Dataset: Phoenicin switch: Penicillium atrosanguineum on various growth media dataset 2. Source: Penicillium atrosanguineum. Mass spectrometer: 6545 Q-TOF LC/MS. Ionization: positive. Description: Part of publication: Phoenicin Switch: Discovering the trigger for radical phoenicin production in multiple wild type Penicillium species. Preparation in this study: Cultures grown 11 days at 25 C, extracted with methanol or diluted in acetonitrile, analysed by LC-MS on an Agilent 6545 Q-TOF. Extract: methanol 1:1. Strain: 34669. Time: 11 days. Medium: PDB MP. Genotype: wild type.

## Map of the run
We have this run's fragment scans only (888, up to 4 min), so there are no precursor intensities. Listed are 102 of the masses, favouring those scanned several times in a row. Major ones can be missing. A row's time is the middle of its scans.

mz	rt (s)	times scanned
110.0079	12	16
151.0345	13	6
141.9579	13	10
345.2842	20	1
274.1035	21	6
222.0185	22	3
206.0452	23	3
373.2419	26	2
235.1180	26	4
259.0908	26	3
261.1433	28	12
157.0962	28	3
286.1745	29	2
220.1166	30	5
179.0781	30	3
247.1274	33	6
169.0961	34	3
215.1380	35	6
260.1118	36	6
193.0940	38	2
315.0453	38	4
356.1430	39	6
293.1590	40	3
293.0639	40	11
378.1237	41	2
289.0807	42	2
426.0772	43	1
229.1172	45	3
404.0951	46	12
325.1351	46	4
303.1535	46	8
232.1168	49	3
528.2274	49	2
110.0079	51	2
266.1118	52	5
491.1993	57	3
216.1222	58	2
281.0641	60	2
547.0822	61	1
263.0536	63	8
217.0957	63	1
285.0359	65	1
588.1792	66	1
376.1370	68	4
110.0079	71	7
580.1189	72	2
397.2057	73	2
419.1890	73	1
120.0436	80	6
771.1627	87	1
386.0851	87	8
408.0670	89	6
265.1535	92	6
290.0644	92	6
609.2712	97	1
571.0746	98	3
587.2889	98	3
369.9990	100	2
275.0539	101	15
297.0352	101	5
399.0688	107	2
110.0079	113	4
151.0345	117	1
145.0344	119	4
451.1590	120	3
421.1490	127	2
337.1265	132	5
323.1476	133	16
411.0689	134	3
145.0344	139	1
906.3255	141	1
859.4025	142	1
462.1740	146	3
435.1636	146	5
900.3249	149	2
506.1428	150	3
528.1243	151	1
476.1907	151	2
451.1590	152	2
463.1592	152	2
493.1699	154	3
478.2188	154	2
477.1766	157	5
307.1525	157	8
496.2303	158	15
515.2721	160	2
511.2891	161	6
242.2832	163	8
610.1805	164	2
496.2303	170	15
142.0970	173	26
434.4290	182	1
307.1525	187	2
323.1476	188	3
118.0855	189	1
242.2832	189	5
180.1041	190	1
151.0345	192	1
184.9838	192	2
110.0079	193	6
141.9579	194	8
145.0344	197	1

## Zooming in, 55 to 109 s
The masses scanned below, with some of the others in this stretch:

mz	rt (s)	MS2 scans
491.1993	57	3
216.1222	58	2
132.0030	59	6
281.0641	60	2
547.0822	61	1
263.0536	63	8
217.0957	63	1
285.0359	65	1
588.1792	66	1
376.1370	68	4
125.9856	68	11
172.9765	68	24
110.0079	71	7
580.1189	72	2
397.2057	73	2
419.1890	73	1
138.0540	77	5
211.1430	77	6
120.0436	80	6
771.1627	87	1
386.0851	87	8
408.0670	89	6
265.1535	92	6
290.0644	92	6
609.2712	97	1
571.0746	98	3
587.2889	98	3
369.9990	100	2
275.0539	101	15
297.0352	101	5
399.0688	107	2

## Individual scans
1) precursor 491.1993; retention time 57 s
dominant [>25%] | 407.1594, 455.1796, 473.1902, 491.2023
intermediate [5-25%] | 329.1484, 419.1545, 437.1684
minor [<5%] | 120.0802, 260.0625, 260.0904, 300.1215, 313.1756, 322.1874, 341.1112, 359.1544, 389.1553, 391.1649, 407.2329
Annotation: Losses from the precursor: H2O to 473.1902, 2 H2O to 455.1796, C6H10O5 to 329.1484. Formula candidates: C28H31N2O4S+ 0.23; C24H31N2O9+ 0.15.

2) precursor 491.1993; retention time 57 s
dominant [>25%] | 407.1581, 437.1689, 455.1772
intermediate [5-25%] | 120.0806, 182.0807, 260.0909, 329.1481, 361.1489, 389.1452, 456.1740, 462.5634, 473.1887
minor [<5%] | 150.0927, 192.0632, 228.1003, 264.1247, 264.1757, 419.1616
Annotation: Losses from the precursor: H2O to 473.1887, 2 H2O to 455.1772, 3 H2O to 437.1689, C6H10O5 to 329.1481. Formula candidates: C28H31N2O4S+ 0.15; C24H31N2O9+ 0.11.

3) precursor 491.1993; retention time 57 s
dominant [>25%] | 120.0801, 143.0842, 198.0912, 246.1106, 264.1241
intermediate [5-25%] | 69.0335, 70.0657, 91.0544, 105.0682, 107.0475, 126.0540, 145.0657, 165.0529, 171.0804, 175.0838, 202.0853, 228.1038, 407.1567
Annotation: By mass alone: 70.0657 C4H8N+. Often a marker: 70.0657 (proline immonium); isomers are possible.

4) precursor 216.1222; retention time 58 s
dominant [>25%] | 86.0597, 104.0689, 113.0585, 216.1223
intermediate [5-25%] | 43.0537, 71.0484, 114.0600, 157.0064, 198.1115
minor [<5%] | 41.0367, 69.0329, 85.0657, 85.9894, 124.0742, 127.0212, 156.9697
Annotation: Ion C10H18NO4+, likely [M+H]+ of C10H17NO4; structure open. (p = 0.91).
Ranked candidates for C10H17NO4 [M+H]+: Fuscoatramide, CC(=CC(=O)NCCCC(=O)O)CCO: 0.22; CC(=O)CCCC(=O)NCCCC(=O)O (in silico): 0.05; something else: 0.73
Annotated peaks: 216.1223 precursor; 198.1115 C10H16NO3+ (H2O lost); 124.0742 C7H10NO+ (C3H8O3 lost); 113.0585 C6H9O2+ (C4H9NO2 lost); 104.0689 C4H10NO2+ (C6H8O2 lost); 86.0597 C4H8NO+ (C6H10O3 lost); 71.0484 C4H7O+ (C6H11NO3 lost); 43.0537 C3H7+ (C7H11NO4 lost); 41.0367 C3H5+ (C7H13NO4 lost)

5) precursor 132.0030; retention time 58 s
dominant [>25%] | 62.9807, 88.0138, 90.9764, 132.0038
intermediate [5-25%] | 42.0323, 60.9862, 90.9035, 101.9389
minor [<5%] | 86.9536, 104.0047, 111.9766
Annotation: Reads as inorganic or metal-containing ion. This scan alone may not settle the call. (p = 0.78)

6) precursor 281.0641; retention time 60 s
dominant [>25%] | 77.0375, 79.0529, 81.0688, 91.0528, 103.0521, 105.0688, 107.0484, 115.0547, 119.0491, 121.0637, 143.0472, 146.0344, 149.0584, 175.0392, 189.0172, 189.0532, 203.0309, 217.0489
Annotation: Ion C13H13O7+, likely [M+H]+ of C13H12O7; structure open. (p = 0.85).
Annotated peaks: 217.0489 C12H9O4+ (CH2O2 + H2O lost); 189.0532 C11H9O3+ (C2H4O4 lost); 175.0392 C10H7O3+ (C3H6O4 lost); 149.0584 C9H9O2+ (C4H4O5 lost); 143.0472 C10H7O+ (C3H6O6 lost); 121.0637 C8H9O+ (C5H4O6 lost); 119.0491 C8H7O+ (C5H6O6 lost); 115.0547 C9H7+ (C4H6O7 lost); 107.0484 C7H7O+ (C6H6O6 lost); 105.0688 C8H9+ (C5H4O7 lost); 103.0521 C8H7+ (C5H6O7 lost); 91.0528 C7H7+ (C6H6O7 lost); 81.0688 C6H9+ (C7H4O7 lost); 79.0529 C6H7+; 77.0375 C6H5+

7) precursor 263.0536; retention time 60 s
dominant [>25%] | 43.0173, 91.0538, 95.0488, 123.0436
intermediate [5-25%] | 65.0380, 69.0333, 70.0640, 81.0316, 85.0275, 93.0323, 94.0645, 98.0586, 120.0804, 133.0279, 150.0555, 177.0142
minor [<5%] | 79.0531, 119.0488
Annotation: By mass alone: 70.0640 C4H8N+, 43.0173 C2H3O+.

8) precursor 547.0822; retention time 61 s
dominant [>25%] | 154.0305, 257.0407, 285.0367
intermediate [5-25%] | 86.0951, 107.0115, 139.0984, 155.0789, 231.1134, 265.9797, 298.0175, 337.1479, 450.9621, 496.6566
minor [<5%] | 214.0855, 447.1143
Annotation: Ion formula probably C26H20NaO12+. This ion alone may not settle the call. (p = 0.70)

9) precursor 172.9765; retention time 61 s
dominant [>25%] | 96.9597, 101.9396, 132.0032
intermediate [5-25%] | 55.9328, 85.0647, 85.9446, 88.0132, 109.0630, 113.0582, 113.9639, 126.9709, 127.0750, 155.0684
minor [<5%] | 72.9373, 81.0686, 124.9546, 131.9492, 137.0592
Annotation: Reads as inorganic or metal-containing ion. (p = 0.80)

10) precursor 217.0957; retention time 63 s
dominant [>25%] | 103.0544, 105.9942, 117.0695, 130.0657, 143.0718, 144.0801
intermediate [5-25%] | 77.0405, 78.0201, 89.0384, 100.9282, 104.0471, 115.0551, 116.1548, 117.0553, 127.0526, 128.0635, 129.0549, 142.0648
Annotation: Ion C12H13N2O2+, likely [M+H]+ of C12H12N2O2; structure open. (p = 0.91).
Annotated peaks: 144.0801 C10H10N+ (C2H3NO2 lost); 142.0648 C10H8N+ (C2H5NO2 lost); 130.0657 C9H8N+ (C3H5NO2 lost); 127.0526 C10H7+ (C2H6N2O2 lost); 117.0695 C9H9+ (C3H4N2O2 lost); 115.0551 C9H7+ (C3H6N2O2 lost); 103.0544 C8H7+ (C4H6N2O2 lost); 89.0384 C7H5+ (C5H8N2O2 lost)

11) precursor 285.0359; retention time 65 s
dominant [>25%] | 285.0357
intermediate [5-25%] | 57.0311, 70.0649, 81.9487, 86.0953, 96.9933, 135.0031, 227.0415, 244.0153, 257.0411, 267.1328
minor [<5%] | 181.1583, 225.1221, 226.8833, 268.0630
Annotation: Losses from the precursor: CO to 257.0411. By mass alone: 70.0649 C4H8N+. Often a marker: 70.0649 (proline immonium); isomers are possible. Formula candidates: C11H13N2O3S2+ 0.36; C10H9N2O8+ 0.13.

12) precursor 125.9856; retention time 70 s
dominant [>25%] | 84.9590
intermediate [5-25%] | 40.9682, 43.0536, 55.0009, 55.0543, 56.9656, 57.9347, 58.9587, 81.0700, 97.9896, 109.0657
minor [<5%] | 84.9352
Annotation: Reads as inorganic or metal-containing ion. This scan alone may not settle the call. (p = 0.78)

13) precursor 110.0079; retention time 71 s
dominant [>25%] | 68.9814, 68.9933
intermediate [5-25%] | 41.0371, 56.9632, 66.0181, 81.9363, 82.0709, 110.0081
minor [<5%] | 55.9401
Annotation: Ion formula probably CH4NO5+. Some main peaks are unassigned, so the spectrum may be mixed.

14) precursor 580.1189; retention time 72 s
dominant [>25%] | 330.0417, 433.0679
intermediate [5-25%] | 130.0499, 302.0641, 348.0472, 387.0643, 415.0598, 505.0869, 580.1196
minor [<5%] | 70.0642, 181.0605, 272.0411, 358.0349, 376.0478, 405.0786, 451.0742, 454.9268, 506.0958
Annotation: Ion formula probably C24H26N3O12S+. This scan alone may not settle the call. (p = 0.60).
Annotated peaks: 580.1196 precursor; 505.0869 C22H21N2O10S+ (C2H5NO2 lost); 181.0605 C8H9N2O3+; 130.0499 C5H8NO3+

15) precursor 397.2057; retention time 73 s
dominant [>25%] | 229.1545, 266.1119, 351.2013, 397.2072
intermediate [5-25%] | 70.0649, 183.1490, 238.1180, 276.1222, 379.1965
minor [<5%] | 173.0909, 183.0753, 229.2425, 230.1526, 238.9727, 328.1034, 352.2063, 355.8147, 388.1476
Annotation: Ion C18H29N4O6+, likely [M+H]+ of C18H28N4O6; structure open. (p = 0.92).
Ranked candidates for C18H28N4O6 [M+H]+: CCC(C)C(NC(=O)C1CCCN1C(=O)CNC(=O)C1CCC(=O)N1)C(=O)O (in silico): 0.18; CC(C)CC(NC(=O)C1CCCN1C(=O)CNC(=O)C1CCC(=O)N1)C(=O)O (in silico): 0.05; something else: 0.77
Annotated peaks: 397.2072 precursor; 379.1965 C18H27N4O5+ (H2O lost); 351.2013 C17H27N4O4+ (CH2O2 lost); 276.1222 C15H18NO4+ (C3H11N3O2 lost); 266.1119 C12H16N3O4+ (C6H13NO2 lost); 238.1180 C11H16N3O3+ (C7H13NO3 lost); 229.1545 C11H21N2O3+ (C7H8N2O3 lost); 183.1490 C10H19N2O+; 70.0649 C4H8N+

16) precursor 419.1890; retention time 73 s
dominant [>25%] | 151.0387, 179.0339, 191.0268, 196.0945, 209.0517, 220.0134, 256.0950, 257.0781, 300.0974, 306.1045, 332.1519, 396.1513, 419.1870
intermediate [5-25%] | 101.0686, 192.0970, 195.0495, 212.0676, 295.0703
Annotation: Elutes with scan 15, and together they fit one molecule, C18H28N4O6, as [M+H]+ there and [M+Na]+ here. So this ion is probably C18H28N4NaO6+.
Annotated peaks: 419.1870 precursor; 191.0268 C3H8N2NaO6+; 151.0387 C8H7O3+

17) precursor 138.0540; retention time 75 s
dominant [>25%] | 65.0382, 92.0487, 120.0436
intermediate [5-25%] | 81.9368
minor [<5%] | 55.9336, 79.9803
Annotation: Composition C7H8NO2+; not identified further. (p = 1.00).
Annotated peaks: 120.0436 C7H6NO+ (H2O lost); 92.0487 C6H6N+ (CH2O2 lost); 65.0382 C5H5+ (C2H3NO2 lost)

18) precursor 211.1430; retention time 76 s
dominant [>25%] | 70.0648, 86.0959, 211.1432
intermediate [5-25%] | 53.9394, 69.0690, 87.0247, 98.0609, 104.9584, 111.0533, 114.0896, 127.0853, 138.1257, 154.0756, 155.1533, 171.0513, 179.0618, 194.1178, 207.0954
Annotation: C11H18N2O2, [M+H]+: Cyclo(proline-leucine) or an isomer (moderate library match). CC(C)CC1N=C(O)C2CCCN2C1=O.
Annotated peaks: 211.1432 precursor; 194.1178 C11H16NO2+ (NH3 lost); 155.1533 C9H19N2+ (C2O2 lost); 138.1257 C9H16N+ (C2H3NO2 lost); 127.0853 C6H11N2O+ (C5H8O lost); 114.0896 C6H12NO+ (C5H7NO lost); 98.0609 C5H8NO+ (C6H11NO lost); 86.0959 C5H12N+ (C6H7NO2 lost); 70.0648 C4H8N+ (C7H11NO2 lost)

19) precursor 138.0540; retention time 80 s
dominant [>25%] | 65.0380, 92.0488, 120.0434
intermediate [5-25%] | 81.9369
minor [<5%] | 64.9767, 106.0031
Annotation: Composition C7H8NO2+; not identified further. (p = 1.00). Likely class: Benzene and substituted derivatives.
Annotated peaks: 120.0434 C7H6NO+ (H2O lost); 92.0488 C6H6N+ (CH2O2 lost); 65.0380 C5H5+ (C2H3NO2 lost)

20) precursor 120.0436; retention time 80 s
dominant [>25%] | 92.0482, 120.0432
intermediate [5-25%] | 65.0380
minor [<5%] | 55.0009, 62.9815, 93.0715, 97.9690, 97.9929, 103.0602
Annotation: 2-Aminobenzoic acid, Nc1ccccc1C(=O)O; C7H7NO2, [M+H-H2O]+. No standard was run. (p = 0.92).
Ranked candidates for C7H7NO2 [M+H-H2O]+: 2-Aminobenzoic acid, Nc1ccccc1C(=O)O: 0.92; something else: 0.08
Annotated peaks: 120.0432 precursor; 92.0482 C6H6N+ (CO lost); 65.0380 C5H5+ (C2HNO lost)

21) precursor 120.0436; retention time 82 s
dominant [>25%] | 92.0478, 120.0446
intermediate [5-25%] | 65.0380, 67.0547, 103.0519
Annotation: 2-Aminobenzoic acid, Nc1ccccc1C(=O)O; C7H7NO2, [M+H-H2O]+. No standard was run. (p = 0.90).
Ranked candidates for C7H7NO2 [M+H-H2O]+: 2-Aminobenzoic acid, Nc1ccccc1C(=O)O: 0.90; something else: 0.10
Annotated peaks: 120.0446 precursor; 92.0478 C6H6N+ (CO lost); 65.0380 C5H5+ (C2HNO lost)

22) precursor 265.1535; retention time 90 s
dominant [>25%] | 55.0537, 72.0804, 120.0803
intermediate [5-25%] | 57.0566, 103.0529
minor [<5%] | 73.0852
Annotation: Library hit: Valylphenylalanine; C14H20N2O3; [M+H]+; CC(C)C(N)C(=O)NC(Cc1ccccc1)C(=O)O.
Annotated peaks: 120.0803 C8H10N+ phenylalanine immonium; 103.0529 C8H7+ (C6H14N2O3 lost); 72.0804 C4H10N+ valine immonium; 55.0537 C4H7+

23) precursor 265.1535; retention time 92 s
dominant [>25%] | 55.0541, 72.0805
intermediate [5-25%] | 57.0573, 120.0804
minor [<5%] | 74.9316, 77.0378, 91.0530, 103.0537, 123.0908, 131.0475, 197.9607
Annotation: Level 2: Valylphenylalanine | C14H20N2O3 | [M+H]+ | CC(C)C(N)C(=O)NC(Cc1ccccc1)C(=O)O.
Annotated peaks: 120.0804 C8H10N+ phenylalanine immonium; 103.0537 C8H7+ (C6H14N2O3 lost); 72.0805 C4H10N+ valine immonium; 55.0541 C4H7+

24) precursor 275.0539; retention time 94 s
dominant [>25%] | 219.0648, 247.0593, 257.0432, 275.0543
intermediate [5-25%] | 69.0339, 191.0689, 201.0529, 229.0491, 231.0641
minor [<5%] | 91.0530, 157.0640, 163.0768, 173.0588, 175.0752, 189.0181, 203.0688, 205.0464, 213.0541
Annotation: Ion C14H11O6+, likely [M+H]+ of C14H10O6; structure open. (p = 0.71).
Ranked candidates for C14H10O6 [M+H]+: 3,4,8,9-tetrahydroxy-1-methylbenzo[c]chromen-6-one, Cc1cc(O)c(O)c2oc(=O)c3cc(O)c(O)cc3c12: 0.06; 3,4,9,10-tetrahydroxy-8-methylbenzo[c]chromen-6-one, Cc1cc2c(=O)oc3c(O)c(O)ccc3c2c(O)c1O: 0.04; 1,2,3-trihydroxy-6-methoxyxanthen-9-one, COc1ccc2c(=O)c3c(O)c(O)c(O)cc3oc2c1: 0.04; something else: 0.86
Annotated peaks: 275.0543 precursor; 257.0432 C14H9O5+ (H2O lost); 247.0593 C13H11O5+ (CO lost); 231.0641 C13H11O4+ (CO2 lost); 229.0491 C13H9O4+ (CH2O2 lost); 219.0648 C12H11O4+ (C2O2 lost); 213.0541 C13H9O3+ (CH2O3 lost); 203.0688 C12H11O3+ (C2O3 lost); 201.0529 C12H9O3+ (C2H2O3 lost); 191.0689 C11H11O3+ (C3O3 lost); 175.0752 C11H11O2+ (C3O4 lost); 173.0588 C11H9O2+ (C3H2O4 lost); 91.0530 C7H7+ (C7H4O6 lost); 69.0339 C4H5O+

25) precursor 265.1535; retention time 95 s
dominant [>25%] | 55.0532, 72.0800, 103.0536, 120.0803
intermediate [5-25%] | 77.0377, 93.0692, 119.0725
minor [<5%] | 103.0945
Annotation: Level 3: C14H20N2O3 | [M+H]+ | Valylphenylalanine or isomer | CC(C)C(N)C(=O)NC(Cc1ccccc1)C(=O)O.
Annotated peaks: 120.0803 C8H10N+ (C6H11NO3 lost); 103.0536 C8H7+ (C6H14N2O3 lost); 93.0692 C7H9+ (C7H12N2O3 lost); 77.0377 C6H5+ (C8H16N2O3 lost); 72.0800 C4H10N+ (C10H11NO3 lost); 55.0532 C4H7+

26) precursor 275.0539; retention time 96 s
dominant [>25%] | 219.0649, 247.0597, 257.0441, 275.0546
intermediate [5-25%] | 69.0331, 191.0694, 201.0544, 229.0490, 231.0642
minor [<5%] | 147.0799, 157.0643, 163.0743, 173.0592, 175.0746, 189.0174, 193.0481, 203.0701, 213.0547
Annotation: Ion C14H11O6+, likely [M+H]+ of C14H10O6; structure open. (p = 0.71).
Ranked candidates for C14H10O6 [M+H]+: 3,4,8,9-tetrahydroxy-1-methylbenzo[c]chromen-6-one, Cc1cc(O)c(O)c2oc(=O)c3cc(O)c(O)cc3c12: 0.06; 3,4,9,10-tetrahydroxy-8-methylbenzo[c]chromen-6-one, Cc1cc2c(=O)oc3c(O)c(O)ccc3c2c(O)c1O: 0.04; 1,2,3-trihydroxy-6-methoxyxanthen-9-one, COc1ccc2c(=O)c3c(O)c(O)c(O)cc3oc2c1: 0.04; something else: 0.86
Annotated peaks: 275.0546 precursor; 257.0441 C14H9O5+ (H2O lost); 247.0597 C13H11O5+ (CO lost); 231.0642 C13H11O4+ (CO2 lost); 229.0490 C13H9O4+ (CH2O2 lost); 219.0649 C12H11O4+ (C2O2 lost); 213.0547 C13H9O3+ (CH2O3 lost); 203.0701 C12H11O3+ (C2O3 lost); 201.0544 C12H9O3+ (C2H2O3 lost); 191.0694 C11H11O3+ (C3O3 lost); 175.0746 C11H11O2+ (C3O4 lost); 173.0592 C11H9O2+ (C3H2O4 lost); 69.0331 C4H5O+

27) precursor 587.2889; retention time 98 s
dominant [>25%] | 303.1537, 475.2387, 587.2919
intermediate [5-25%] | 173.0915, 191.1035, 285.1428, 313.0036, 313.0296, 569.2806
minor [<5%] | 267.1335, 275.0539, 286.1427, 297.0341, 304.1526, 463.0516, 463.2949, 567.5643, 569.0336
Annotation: Ion C26H43N4O11+, likely [M+H]+ of C26H42N4O11; structure open. (p = 0.90).
Ranked candidates for C26H42N4O11 [M+H]+: CC(=O)NC(CCCN(O)C(=O)C=C(C)CCOC(=O)C(CCCN(O)C(=O)C=C(C)CCO)NC(C)=O)C(=O)O (in silico): 0.21; something else: 0.79
Annotated peaks: 587.2919 precursor; 569.2806 C26H41N4O10+ (H2O lost); 313.0036 C9H5N4O9+; 286.1427 C17H20NO3+; 267.1335 C13H19N2O4+; 191.1035 C7H15N2O4+; 173.0915 C7H13N2O3+

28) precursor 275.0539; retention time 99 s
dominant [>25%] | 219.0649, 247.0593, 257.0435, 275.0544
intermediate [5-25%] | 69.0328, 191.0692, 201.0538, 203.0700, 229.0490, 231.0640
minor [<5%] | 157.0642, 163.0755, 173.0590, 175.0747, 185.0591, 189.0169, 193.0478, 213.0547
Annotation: Ion formula probably C14H11O6+. (p = 0.80).
Annotated peaks: 275.0544 precursor; 257.0435 C14H9O5+ (H2O lost); 247.0593 C13H11O5+ (CO lost); 231.0640 C13H11O4+ (CO2 lost); 229.0490 C13H9O4+ (CH2O2 lost); 219.0649 C12H11O4+ (C2O2 lost); 213.0547 C13H9O3+ (CH2O3 lost); 203.0700 C12H11O3+ (C2O3 lost); 201.0538 C12H9O3+ (C2H2O3 lost); 193.0478 C10H9O4+ (C4H2O2 lost); 191.0692 C11H11O3+ (C3O3 lost); 175.0747 C11H11O2+ (C3O4 lost); 173.0590 C11H9O2+ (C3H2O4 lost); 69.0328 C4H5O+

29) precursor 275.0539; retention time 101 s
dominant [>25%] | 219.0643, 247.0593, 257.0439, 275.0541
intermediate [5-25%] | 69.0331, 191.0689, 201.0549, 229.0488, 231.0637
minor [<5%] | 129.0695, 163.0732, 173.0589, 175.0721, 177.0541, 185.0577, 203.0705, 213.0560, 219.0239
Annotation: Ion C14H11O6+, likely [M+H]+ of C14H10O6; structure open. (p = 0.71).
Ranked candidates for C14H10O6 [M+H]+: 3,4,8,9-tetrahydroxy-1-methylbenzo[c]chromen-6-one, Cc1cc(O)c(O)c2oc(=O)c3cc(O)c(O)cc3c12: 0.06; 3,4,9,10-tetrahydroxy-8-methylbenzo[c]chromen-6-one, Cc1cc2c(=O)oc3c(O)c(O)ccc3c2c(O)c1O: 0.04; 1,2,3-trihydroxy-6-methoxyxanthen-9-one, COc1ccc2c(=O)c3c(O)c(O)c(O)cc3oc2c1: 0.04; something else: 0.86
Annotated peaks: 275.0541 precursor; 257.0439 C14H9O5+ (H2O lost); 247.0593 C13H11O5+ (CO lost); 231.0637 C13H11O4+ (CO2 lost); 229.0488 C13H9O4+ (CH2O2 lost); 219.0643 C12H11O4+ (C2O2 lost); 213.0560 C13H9O3+ (CH2O3 lost); 203.0705 C12H11O3+ (C2O3 lost); 201.0549 C12H9O3+ (C2H2O3 lost); 191.0689 C11H11O3+ (C3O3 lost); 177.0541 C10H9O3+ (C4H2O3 lost); 129.0695 C10H9+ (C4H2O6 lost); 69.0331 C4H5O+

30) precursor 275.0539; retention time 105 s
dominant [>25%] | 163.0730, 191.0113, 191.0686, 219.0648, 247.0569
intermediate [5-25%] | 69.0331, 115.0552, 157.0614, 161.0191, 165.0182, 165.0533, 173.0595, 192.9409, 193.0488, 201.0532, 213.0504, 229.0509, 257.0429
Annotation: Ion C14H11O6+, likely [M+H]+ of C14H10O6; structure open. (p = 0.70).
Annotated peaks: 257.0429 C14H9O5+ (H2O lost); 247.0569 C13H11O5+ (CO lost); 229.0509 C13H9O4+ (CH2O2 lost); 219.0648 C12H11O4+ (C2O2 lost); 201.0532 C12H9O3+ (C2H2O3 lost); 193.0488 C10H9O4+ (C4H2O2 lost); 191.0686 C11H11O3+ (C3O3 lost); 173.0595 C11H9O2+ (C3H2O4 lost); 165.0182 C8H5O4+ (C6H6O2 lost); 115.0552 C9H7+ (C5H4O6 lost); 69.0331 C4H5O+

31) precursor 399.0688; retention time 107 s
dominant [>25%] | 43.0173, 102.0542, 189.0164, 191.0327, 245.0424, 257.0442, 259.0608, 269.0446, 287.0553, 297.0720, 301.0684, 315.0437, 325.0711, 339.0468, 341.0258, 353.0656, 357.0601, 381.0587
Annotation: Ion C20H15O9+, likely [M+H]+ of C20H14O9; structure open. (p = 0.93).
Annotated peaks: 381.0587 C20H13O8+ (H2O lost); 357.0601 C18H13O8+ (C2H2O lost); 353.0656 C19H13O7+ (CH2O2 lost); 341.0258 C17H9O8+ (C3H6O lost); 339.0468 C18H11O7+ (C2H4O2 lost); 325.0711 C18H13O6+ (C2H2O3 lost); 301.0684 C16H13O6+ (C4H2O3 lost); 297.0720 C17H13O5+ (C3H2O4 lost); 287.0553 C15H11O6+ (C5H4O3 lost); 269.0446 C15H9O5+ (C5H6O4 lost); 259.0608 C14H11O5+ (C6H4O4 lost); 257.0442 C14H9O5+ (C6H6O4 lost); 245.0424 C13H9O5+ (C7H6O4 lost); 191.0327 C10H7O4+; 43.0173 C2H3O+

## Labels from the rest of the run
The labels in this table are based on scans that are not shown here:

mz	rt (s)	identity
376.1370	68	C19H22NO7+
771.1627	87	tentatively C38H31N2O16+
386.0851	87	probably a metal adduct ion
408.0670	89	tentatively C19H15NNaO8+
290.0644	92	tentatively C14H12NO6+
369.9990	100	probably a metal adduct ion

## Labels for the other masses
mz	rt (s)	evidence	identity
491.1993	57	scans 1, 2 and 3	unknown
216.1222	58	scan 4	probably C10H17NO4 [M+H]+
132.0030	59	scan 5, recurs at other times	probably an inorganic or metal-containing ion (perhaps background, or a peak's tail)
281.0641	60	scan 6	probably C13H12O7 [M+H]+
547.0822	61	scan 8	tentatively C26H20NaO12+
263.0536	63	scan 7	unknown
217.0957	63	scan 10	probably C12H12N2O2 [M+H]+
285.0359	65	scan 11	unknown
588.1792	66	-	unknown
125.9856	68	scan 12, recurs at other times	probably an inorganic or metal-containing ion (perhaps background, or a peak's tail)
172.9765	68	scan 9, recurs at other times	probably an inorganic or metal-containing ion (perhaps background, or a peak's tail)
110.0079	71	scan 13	tentatively CH4NO5+ (the spectrum may be mixed)
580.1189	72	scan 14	tentatively C24H26N3O12S+
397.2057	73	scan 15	probably C18H28N4O6 [M+H]+
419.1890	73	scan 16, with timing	probably [M+Na]+ of the molecule that gives 397.2057 (C18H28N4O6)
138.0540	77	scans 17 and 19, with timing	probably [M+H]+ of the molecule that gives 120.0436 (2-Aminobenzoic acid)
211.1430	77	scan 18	tentatively Cyclo(proline-leucine) or an isomer, C11H18N2O2 [M+H]+
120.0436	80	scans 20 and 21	2-Aminobenzoic acid, C7H7NO2 [M+H-H2O]+
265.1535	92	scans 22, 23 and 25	putatively Valylphenylalanine, C14H20N2O3 [M+H]+
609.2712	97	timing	probably [M+Na]+ of the molecule that gives 587.2889 (C26H42N4O11)
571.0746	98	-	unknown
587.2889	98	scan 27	probably C26H42N4O11 [M+H]+
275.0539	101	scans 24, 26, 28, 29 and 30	probably C14H10O6 [M+H]+
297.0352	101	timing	probably [M+Na]+ of the molecule that gives 275.0539 (C14H10O6)
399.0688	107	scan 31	probably C20H14O9 [M+H]+

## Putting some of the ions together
- At 73 s, 2 masses probably come from one molecule, C18H28N4O6: 397.2057 [M+H]+ and 419.1890 [M+Na]+.
- At 80 s, 2 masses probably come from one molecule, 2-Aminobenzoic acid (C7H7NO2): 120.0436 [M+H-H2O]+ and 138.0540 [M+H]+.
- At 98 s, 2 masses probably come from one molecule, C26H42N4O11: 587.2889 [M+H]+ and 609.2712 [M+Na]+.
- At 101 s, 2 masses probably come from one molecule, C14H10O6: 275.0539 [M+H]+ and 297.0352 [M+Na]+.